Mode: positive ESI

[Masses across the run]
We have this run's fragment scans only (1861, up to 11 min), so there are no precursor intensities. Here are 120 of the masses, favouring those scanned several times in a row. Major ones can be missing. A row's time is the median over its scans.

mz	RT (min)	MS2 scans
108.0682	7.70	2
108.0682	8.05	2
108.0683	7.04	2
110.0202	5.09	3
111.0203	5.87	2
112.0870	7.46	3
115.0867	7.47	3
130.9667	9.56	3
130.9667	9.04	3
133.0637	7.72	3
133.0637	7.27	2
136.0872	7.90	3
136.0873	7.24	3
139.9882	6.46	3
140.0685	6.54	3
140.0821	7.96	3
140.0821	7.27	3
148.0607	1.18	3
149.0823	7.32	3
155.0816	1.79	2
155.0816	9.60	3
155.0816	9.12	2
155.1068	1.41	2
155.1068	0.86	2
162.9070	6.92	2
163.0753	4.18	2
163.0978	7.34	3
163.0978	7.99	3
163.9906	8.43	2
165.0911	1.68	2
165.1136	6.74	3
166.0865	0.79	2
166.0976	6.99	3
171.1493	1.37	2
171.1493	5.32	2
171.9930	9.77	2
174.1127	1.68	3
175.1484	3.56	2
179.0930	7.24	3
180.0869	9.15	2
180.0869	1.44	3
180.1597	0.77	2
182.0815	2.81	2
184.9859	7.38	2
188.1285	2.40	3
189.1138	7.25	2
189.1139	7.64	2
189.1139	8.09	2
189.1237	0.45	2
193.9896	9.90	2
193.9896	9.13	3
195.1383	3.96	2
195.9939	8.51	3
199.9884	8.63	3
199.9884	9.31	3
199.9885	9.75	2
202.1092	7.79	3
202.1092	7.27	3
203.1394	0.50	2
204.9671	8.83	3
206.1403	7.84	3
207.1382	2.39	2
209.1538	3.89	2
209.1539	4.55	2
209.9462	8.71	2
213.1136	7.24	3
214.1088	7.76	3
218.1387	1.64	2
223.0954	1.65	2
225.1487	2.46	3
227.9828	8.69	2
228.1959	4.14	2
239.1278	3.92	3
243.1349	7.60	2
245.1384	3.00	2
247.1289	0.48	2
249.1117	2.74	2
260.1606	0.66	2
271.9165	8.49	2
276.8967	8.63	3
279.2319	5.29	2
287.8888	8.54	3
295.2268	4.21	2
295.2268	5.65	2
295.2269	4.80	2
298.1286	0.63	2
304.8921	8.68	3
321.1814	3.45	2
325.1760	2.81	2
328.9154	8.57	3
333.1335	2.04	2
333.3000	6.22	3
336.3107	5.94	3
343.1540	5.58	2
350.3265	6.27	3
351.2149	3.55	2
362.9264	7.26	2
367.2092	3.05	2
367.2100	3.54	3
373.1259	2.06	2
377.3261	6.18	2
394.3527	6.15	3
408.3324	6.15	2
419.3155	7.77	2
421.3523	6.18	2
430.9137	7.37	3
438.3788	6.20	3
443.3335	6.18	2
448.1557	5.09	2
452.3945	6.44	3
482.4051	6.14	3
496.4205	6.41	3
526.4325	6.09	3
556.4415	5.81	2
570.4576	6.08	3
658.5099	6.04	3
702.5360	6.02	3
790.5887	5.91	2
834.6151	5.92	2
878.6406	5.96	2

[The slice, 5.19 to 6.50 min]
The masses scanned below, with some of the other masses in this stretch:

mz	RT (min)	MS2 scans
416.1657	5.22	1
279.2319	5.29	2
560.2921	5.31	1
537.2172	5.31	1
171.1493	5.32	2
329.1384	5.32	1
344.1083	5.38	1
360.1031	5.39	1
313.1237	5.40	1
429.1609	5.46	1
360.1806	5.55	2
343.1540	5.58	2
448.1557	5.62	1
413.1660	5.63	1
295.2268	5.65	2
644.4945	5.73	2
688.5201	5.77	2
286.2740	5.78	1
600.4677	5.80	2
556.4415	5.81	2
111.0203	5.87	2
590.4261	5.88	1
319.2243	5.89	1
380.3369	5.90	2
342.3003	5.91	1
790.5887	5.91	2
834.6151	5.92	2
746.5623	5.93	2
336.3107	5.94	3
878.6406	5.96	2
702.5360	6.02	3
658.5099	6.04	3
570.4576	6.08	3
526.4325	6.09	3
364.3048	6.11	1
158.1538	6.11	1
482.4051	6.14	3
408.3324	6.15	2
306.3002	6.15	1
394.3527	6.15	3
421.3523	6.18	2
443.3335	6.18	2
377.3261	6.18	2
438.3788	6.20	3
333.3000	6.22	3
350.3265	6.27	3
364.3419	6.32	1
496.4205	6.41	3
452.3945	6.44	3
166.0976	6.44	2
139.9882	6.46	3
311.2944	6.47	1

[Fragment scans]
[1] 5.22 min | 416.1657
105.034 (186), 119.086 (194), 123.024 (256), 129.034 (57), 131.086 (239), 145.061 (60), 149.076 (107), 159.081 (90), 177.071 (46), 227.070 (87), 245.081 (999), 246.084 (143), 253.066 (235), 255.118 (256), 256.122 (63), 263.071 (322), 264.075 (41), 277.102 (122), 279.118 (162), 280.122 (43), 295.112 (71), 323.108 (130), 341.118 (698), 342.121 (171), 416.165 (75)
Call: Fragments with one fitting formula: 145.061 C5H9N2O3+, 131.086 C10H11+, 119.086 C9H11+. Formula: undetermined. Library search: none.

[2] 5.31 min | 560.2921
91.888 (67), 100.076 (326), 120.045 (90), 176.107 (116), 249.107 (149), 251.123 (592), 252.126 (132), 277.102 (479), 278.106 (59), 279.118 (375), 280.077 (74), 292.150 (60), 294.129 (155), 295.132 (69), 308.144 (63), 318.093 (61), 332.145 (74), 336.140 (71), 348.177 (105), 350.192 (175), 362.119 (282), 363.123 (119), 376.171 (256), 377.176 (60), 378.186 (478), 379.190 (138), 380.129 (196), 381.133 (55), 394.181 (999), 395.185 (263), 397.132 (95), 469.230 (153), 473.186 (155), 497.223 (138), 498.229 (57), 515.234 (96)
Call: Losses from the precursor: C3H9NO2 to 469.230. Fragments with one fitting formula: 100.076 C5H10NO+. Formula: undetermined. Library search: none.

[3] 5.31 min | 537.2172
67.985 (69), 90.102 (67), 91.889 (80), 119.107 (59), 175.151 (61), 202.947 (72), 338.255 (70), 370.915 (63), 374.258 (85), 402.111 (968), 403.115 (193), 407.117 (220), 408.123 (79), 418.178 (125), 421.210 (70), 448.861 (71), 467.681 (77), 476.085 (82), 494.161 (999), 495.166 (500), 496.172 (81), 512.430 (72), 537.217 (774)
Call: Ion C31H31FN2NaO4+, likely [M+Na]+ of C31H31FN2O4; structure open. Another ion of the same compound would help confirm this. Confidence 0.74.
Peak formulas, by exact mass: m/z 537.217 C31H31FN2NaO4+ precursor | m/z 494.161 C28H24FN2NaO4+• | m/z 407.117 C24H17FN2NaO2+ (loss of C7H14O2) | m/z 119.107 C6H15O2+

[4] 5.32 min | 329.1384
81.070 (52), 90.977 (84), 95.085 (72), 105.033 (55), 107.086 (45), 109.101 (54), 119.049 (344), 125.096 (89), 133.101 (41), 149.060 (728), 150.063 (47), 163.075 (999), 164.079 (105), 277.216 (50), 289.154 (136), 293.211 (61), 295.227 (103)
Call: Ion C19H21O5+, likely [M+H]+ of C19H20O5; structure open. Confidence 0.96.
Peak formulas, by exact mass: m/z 163.075 C10H11O2+ (loss of C9H10O3) | m/z 149.060 C9H9O2+ (loss of C10H12O3) | m/z 133.101 C10H13+ (loss of C9H8O5) | m/z 125.096 C8H13O+ | m/z 119.049 C8H7O+ | m/z 109.101 C8H13+ | m/z 107.086 C8H11+ | m/z 105.033 C7H5O+ | m/z 95.085 C7H11+ | m/z 81.070 C6H9+

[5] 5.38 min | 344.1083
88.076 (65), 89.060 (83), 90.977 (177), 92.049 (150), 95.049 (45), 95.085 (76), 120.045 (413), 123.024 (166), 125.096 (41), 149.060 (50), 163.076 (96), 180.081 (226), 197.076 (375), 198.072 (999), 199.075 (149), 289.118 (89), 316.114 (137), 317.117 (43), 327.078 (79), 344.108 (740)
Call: Losses from the precursor: CO to 316.114. Fragments with one fitting formula: 95.085 C7H11+, 92.049 C6H6N+, 89.060 C4H9O2+, 88.076 C4H10NO+. Tentative formulas, best first: C15H23NO4PS+ 0.50; C13H18N3O8+ 0.35. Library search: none.

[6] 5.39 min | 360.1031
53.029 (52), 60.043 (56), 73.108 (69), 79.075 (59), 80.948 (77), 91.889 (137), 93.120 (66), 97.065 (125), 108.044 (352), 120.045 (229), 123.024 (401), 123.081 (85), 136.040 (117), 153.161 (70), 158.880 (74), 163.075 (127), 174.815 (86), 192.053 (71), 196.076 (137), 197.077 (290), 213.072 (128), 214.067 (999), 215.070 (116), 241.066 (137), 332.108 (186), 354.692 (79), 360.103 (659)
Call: Losses from the precursor: CO to 332.108. Fragments with one fitting formula: 123.081 C8H11O+, 108.044 C6H6NO+, 97.065 C6H9O+. Formula: undetermined. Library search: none.

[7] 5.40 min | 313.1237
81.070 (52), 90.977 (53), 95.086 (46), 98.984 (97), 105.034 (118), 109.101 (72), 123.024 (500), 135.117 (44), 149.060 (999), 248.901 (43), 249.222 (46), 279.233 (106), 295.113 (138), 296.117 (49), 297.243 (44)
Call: Losses from the precursor: H2O to 295.113. Fragments with one fitting formula: 109.101 C8H13+, 81.070 C6H9+. Tentative formulas, best first: C17H22NaO2S+ 0.08. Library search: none.

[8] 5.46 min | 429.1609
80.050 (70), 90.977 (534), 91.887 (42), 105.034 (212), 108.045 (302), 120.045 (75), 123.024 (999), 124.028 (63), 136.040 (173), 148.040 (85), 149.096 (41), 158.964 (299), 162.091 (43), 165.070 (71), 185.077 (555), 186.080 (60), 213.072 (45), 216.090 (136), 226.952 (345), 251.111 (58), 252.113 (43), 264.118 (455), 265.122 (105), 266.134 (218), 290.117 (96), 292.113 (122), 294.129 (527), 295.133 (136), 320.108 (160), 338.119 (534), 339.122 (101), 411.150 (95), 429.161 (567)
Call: Fragments with one fitting formula: 108.045 C6H6NO+, 80.050 C5H6N+. Formula: undetermined. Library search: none.

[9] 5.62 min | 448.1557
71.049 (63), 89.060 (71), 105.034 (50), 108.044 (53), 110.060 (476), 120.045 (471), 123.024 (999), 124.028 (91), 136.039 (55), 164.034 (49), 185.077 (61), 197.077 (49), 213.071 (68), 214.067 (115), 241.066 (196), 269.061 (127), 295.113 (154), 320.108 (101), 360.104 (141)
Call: Tentative composition C26H23FNO5+. Confidence 0.72.
Peak formulas, by exact mass: m/z 214.067 C13H9FNO+ | m/z 213.071 C14H10FO+ | m/z 197.077 C14H10F+ | m/z 185.077 C13H10F+ | m/z 164.034 C8H6NO3+ | m/z 136.039 C7H6NO2+ | m/z 123.024 C7H4FO+ | m/z 120.045 C7H6NO+ | m/z 110.060 C6H8NO+ | m/z 108.044 C6H6NO+ | m/z 105.034 C7H5O+ | m/z 71.049 C4H7O+

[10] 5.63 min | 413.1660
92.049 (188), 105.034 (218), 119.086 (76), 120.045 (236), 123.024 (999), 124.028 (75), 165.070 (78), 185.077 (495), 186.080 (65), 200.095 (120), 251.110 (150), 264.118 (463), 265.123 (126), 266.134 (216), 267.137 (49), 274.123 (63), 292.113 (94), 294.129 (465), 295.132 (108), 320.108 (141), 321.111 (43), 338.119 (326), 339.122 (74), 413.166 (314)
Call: Fragments with one fitting formula: 119.086 C9H11+, 92.049 C6H6N+. Formula: undetermined. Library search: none.

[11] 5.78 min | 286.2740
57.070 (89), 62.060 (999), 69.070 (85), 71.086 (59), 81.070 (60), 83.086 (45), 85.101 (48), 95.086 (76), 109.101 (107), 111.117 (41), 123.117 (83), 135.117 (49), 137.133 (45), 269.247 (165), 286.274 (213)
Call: Lipid: NAE 15:0 (C17H35NO2, [M+H]+).
Peak formulas, by exact mass: m/z 286.274 C17H36NO2+ precursor | m/z 269.247 C17H33O2+ (loss of NH3) | m/z 137.133 C10H17+ | m/z 135.117 C10H15+ | m/z 123.117 C9H15+ | m/z 111.117 C8H15+ (loss of C9H21NO2) | m/z 109.101 C8H13+ | m/z 95.086 C7H11+ | m/z 85.101 C6H13+ | m/z 83.086 C6H11+ | m/z 81.070 C6H9+ | m/z 71.086 C5H11+ | m/z 69.070 C5H9+ | m/z 62.060 C2H8NO+ | m/z 57.070 C4H9+

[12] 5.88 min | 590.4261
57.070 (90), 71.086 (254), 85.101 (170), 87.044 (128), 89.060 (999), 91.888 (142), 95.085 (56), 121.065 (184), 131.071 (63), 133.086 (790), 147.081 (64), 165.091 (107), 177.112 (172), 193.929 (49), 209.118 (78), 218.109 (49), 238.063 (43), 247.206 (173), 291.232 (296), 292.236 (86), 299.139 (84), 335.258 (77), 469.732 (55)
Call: [M+NH4]+ of C31H56O9; a weak lead is CCCCCCCCCc1ccc(OCCOCCOCCOCCOCCOCCOCCOCCO)cc1 or something close to it. Confidence 0.53. Likely class: Phenol ethers.
Structure candidates for C31H56O9 [M+NH4]+, most likely first: 0.42 CCCCCCCCCc1ccc(OCCOCCOCCOCCOCCOCCOCCOCCO)cc1 | 0.07 CCCCCCC(C)(C)c1ccc(OCCOCCOCCOCCOCCOCCOCCOCCO)cc1 | 0.03 CCC(C)CCC(CC)c1ccc(OCCOCCOCCOCCOCCOCCOCCOCCO)cc1 | 0.48 none of these
Peak formulas, by exact mass: m/z 291.232 C19H31O2+ | m/z 247.206 C17H27O+ | m/z 209.118 C12H17O3+ | m/z 165.091 C10H13O2+ | m/z 147.081 C10H11O+ | m/z 131.071 C6H11O3+ | m/z 121.065 C8H9O+ | m/z 95.085 C7H11+ | m/z 87.044 C4H7O2+ | m/z 85.101 C6H13+ | m/z 71.086 C5H11+ | m/z 57.070 C4H9+

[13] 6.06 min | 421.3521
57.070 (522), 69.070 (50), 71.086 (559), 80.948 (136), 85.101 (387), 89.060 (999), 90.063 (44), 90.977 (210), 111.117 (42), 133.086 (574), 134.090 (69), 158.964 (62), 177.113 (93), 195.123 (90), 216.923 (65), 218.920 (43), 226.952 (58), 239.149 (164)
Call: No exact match. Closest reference: Laureth-5, CCCCCCCCCCCCOCCOCCOCCOCCOCCO ([M+H]+ 407.3367), shifted by +14.0157 (+CH2). So [M+H]+ of C23H48O6. The link is tentative.
Peak formulas, by exact mass: m/z 239.149 C10H23O6+ (loss of C13H26) | m/z 195.123 C8H19O5+ | m/z 111.117 C8H15+ | m/z 85.101 C6H13+ | m/z 71.086 C5H11+ | m/z 69.070 C5H9+ | m/z 57.070 C4H9+

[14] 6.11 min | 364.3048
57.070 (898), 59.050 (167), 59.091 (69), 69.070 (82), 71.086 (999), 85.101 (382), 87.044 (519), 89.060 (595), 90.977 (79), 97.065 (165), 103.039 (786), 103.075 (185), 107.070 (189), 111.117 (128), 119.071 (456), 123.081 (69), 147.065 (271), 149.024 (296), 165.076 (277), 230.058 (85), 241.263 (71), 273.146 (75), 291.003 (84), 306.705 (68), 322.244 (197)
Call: Ion C19H42NO5+, likely [M+NH4]+ of C19H38O5; structure open. Confidence 0.95.
Structure candidates for C19H38O5 [M+NH4]+, most likely first: 0.36 2-[2-(2-tridecoxyethoxy)ethoxy]acetic acid, CCCCCCCCCCCCCOCCOCCOCC(=O)O | 0.64 none of these
Peak formulas, by exact mass: m/z 165.076 C6H13O5+ (loss of C13H29N) | m/z 147.065 C6H11O4+ | m/z 123.081 C8H11O+ | m/z 119.071 C5H11O3+ | m/z 111.117 C8H15+ | m/z 107.070 C4H11O3+ | m/z 103.075 C5H11O2+ | m/z 103.039 C4H7O3+ | m/z 97.065 C6H9O+ | m/z 87.044 C4H7O2+ | m/z 85.101 C6H13+ | m/z 71.086 C5H11+ | m/z 69.070 C5H9+ | m/z 59.050 C3H7O+ | m/z 57.070 C4H9+

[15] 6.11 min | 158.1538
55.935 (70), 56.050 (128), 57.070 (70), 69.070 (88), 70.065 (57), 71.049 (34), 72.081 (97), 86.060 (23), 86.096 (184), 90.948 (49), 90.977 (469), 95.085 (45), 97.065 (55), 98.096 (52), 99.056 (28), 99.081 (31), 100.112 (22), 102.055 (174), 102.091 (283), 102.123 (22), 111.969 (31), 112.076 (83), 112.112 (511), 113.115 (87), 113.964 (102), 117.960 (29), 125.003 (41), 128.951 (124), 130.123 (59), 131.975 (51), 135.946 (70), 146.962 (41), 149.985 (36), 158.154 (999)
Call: Ion C9H20NO+, likely [M+H]+ of C9H19NO; structure open. Confidence 0.82.
Peak formulas, by exact mass: m/z 158.154 C9H20NO+ precursor | m/z 130.123 C7H16NO+ (loss of C2H4) | m/z 112.112 C7H14N+ (loss of C2H6O) | m/z 102.091 C5H12NO+ (loss of C4H8) | m/z 100.112 C6H14N+ (loss of C3H6O) | m/z 99.081 C6H11O+ (loss of C3H9N) | m/z 98.096 C6H12N+ (loss of C3H8O) | m/z 95.085 C7H11+ | m/z 86.096 C5H12N+ (loss of C4H8O) | m/z 86.060 C4H8NO+ (loss of C5H12) | m/z 72.081 C4H10N+ (loss of C5H10O) | m/z 71.049 C4H7O+ (loss of C5H13N) | m/z 70.065 C4H8N+ (loss of C5H12O) | m/z 69.070 C5H9+ (loss of C4H11NO) | m/z 57.070 C4H9+ (loss of C5H11NO) | m/z 56.050 C3H6N+ (loss of C6H14O)

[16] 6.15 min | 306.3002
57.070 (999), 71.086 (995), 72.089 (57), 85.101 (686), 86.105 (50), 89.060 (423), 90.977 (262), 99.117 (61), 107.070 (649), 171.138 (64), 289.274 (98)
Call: Ion C17H40NO3+, likely [M+NH4]+ of C17H36O3; structure open. Confidence 0.97. Likely class: Organooxygen compounds.
Structure candidates for C17H36O3 [M+NH4]+, most likely first: 0.16 2-(2-tridecoxyethoxy)ethanol, CCCCCCCCCCCCCOCCOCCO | 0.84 none of these
Peak formulas, by exact mass: m/z 289.274 C17H37O3+ (loss of NH3) | m/z 107.070 C4H11O3+ (loss of C13H29N) | m/z 99.117 C7H15+ | m/z 85.101 C6H13+ | m/z 71.086 C5H11+ | m/z 57.070 C4H9+

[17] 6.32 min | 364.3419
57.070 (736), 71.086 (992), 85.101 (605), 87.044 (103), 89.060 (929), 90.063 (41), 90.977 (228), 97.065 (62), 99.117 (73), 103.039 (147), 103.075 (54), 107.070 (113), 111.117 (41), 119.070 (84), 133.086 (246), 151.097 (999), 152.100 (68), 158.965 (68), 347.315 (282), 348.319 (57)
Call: Ion C20H46NO4+, likely [M+NH4]+ of C20H42O4; structure open. Confidence 0.98. Likely class: Organooxygen compounds.
Structure candidates for C20H42O4 [M+NH4]+, most likely first: 0.44 2-[2-(2-tetradecoxyethoxy)ethoxy]ethanol, CCCCCCCCCCCCCCOCCOCCOCCO | 0.56 none of these
Peak formulas, by exact mass: m/z 347.315 C20H43O4+ (loss of NH3) | m/z 151.097 C6H15O4+ | m/z 119.070 C5H11O3+ | m/z 111.117 C8H15+ | m/z 107.070 C4H11O3+ | m/z 103.075 C5H11O2+ | m/z 103.039 C4H7O3+ | m/z 99.117 C7H15+ | m/z 97.065 C6H9O+ | m/z 87.044 C4H7O2+ | m/z 85.101 C6H13+ | m/z 71.086 C5H11+ | m/z 57.070 C4H9+

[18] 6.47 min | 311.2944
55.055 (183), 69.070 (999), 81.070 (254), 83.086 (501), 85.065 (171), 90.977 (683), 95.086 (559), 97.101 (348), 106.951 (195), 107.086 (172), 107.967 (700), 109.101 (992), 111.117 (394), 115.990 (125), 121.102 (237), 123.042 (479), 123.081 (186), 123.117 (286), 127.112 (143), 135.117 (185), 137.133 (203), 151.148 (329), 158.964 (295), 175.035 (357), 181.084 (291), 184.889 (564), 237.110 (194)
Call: Composition C20H39O2+; not identified further. Confidence 0.99.
Peak formulas, by exact mass: m/z 151.148 C11H19+ (loss of C9H20O2) | m/z 137.133 C10H17+ (loss of C10H22O2) | m/z 135.117 C10H15+ | m/z 127.112 C8H15O+ (loss of C12H24O) | m/z 123.117 C9H15+ (loss of C11H24O2) | m/z 123.081 C8H11O+ | m/z 121.102 C9H13+ | m/z 111.117 C8H15+ | m/z 109.101 C8H13+ | m/z 107.086 C8H11+ | m/z 97.101 C7H13+ | m/z 95.086 C7H11+ | m/z 85.065 C5H9O+ | m/z 83.086 C6H11+ | m/z 81.070 C6H9+ | m/z 69.070 C5H9+ | m/z 55.055 C4H7+

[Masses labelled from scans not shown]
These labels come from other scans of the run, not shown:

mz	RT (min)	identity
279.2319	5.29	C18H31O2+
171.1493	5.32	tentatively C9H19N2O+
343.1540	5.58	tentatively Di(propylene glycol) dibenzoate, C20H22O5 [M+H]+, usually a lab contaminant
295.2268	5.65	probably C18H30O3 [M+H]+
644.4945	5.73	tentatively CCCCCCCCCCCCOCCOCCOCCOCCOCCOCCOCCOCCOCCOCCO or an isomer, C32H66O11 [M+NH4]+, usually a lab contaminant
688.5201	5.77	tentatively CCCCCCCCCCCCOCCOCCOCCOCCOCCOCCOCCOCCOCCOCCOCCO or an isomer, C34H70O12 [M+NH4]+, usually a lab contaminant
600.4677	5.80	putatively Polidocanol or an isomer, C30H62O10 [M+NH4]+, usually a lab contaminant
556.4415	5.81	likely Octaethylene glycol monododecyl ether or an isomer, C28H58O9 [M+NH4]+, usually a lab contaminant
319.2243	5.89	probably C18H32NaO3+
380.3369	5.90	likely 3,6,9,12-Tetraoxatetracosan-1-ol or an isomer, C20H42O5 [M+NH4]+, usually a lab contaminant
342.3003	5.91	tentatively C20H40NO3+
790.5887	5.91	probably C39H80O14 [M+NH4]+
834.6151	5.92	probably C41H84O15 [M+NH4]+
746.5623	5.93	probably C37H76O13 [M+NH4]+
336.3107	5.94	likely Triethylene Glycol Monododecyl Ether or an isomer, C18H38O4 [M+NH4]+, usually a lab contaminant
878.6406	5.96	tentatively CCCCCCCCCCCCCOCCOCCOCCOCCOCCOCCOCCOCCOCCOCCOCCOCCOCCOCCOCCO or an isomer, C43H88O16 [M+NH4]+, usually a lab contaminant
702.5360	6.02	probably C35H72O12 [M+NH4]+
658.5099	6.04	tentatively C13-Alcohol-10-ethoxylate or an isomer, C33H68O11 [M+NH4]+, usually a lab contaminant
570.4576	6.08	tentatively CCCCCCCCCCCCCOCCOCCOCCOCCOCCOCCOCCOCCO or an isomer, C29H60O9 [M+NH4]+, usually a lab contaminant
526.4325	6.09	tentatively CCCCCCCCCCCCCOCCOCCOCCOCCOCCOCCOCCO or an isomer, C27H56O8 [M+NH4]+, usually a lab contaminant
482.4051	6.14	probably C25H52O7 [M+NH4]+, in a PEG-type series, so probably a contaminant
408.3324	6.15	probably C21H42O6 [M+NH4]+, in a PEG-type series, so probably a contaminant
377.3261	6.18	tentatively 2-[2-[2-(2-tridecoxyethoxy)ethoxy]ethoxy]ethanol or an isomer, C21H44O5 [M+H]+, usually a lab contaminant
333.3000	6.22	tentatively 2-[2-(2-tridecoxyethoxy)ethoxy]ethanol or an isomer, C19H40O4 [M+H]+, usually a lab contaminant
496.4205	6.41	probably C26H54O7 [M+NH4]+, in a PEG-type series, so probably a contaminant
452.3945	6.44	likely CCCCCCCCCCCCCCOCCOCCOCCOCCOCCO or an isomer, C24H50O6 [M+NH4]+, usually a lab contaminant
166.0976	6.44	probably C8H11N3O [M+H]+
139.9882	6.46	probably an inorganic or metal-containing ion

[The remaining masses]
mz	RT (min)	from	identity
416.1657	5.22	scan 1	unassigned
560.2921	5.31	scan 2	unassigned
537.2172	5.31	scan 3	probably C31H31FN2O4 [M+Na]+
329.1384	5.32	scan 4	probably C19H20O5 [M+H]+
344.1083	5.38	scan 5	unassigned
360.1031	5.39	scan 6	unassigned
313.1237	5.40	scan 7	unassigned
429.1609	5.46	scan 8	unassigned
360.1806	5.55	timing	probably [M+NH4]+ of the molecule that gives 343.1540 (tentatively Di(propylene glycol) dibenzoate), usually a lab contaminant
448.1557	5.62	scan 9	tentatively C26H23FNO5+
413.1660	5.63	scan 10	unassigned
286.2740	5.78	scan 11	NAE 15:0, C17H35NO2 [M+H]+
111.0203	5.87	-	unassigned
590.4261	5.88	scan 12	tentatively CCCCCCCCCc1ccc(OCCOCCOCCOCCOCCOCCOCCOCCO)cc1 or an isomer, C31H56O9 [M+NH4]+, usually a lab contaminant
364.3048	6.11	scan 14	probably C19H38O5 [M+NH4]+, in a PEG-type series, so probably a contaminant
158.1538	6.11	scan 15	probably C9H19NO [M+H]+
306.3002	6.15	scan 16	probably C17H36O3 [M+NH4]+, in a PEG-type series, so probably a contaminant
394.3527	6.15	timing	probably [M+NH4]+ of the molecule that gives 377.3261 (C21H44O5), usually a lab contaminant
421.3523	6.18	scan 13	probably C23H48O6 [M+H]+
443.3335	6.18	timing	probably [M+Na]+ of the molecule that gives 421.3523 (C23H48O6)
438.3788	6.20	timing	probably [M+NH4]+ of the molecule that gives 421.3523 (C23H48O6)
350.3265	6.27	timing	probably [M+NH4]+ of the molecule that gives 333.3000 (tentatively 2-[2-(2-tridecoxyethoxy)ethoxy]ethanol or an isomer), usually a lab contaminant
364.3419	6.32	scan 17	probably C20H42O4 [M+NH4]+, in a PEG-type series, so probably a contaminant
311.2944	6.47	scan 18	C20H39O2+

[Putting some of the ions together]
- At 5.58 min, 2 masses probably come from one molecule, tentatively Di(propylene glycol) dibenzoate (C20H22O5), usually a lab contaminant: 343.1540 [M+H]+ and 360.1806 [M+NH4]+.
- At 6.18 min, 3 masses probably come from one molecule, C23H48O6: 421.3523 [M+H]+, 443.3335 [M+Na]+ and 438.3788 [M+NH4]+.
- At 6.18 min, 2 masses probably come from one molecule, tentatively 2-[2-[2-(2-tridecoxyethoxy)ethoxy]ethoxy]ethanol or an isomer (C21H44O5), usually a lab contaminant: 377.3261 [M+H]+ and 394.3527 [M+NH4]+.
- At 6.22 min, 2 masses probably come from one molecule, tentatively 2-[2-(2-tridecoxyethoxy)ethoxy]ethanol or an isomer (C19H40O4), usually a lab contaminant: 333.3000 [M+H]+ and 350.3265 [M+NH4]+.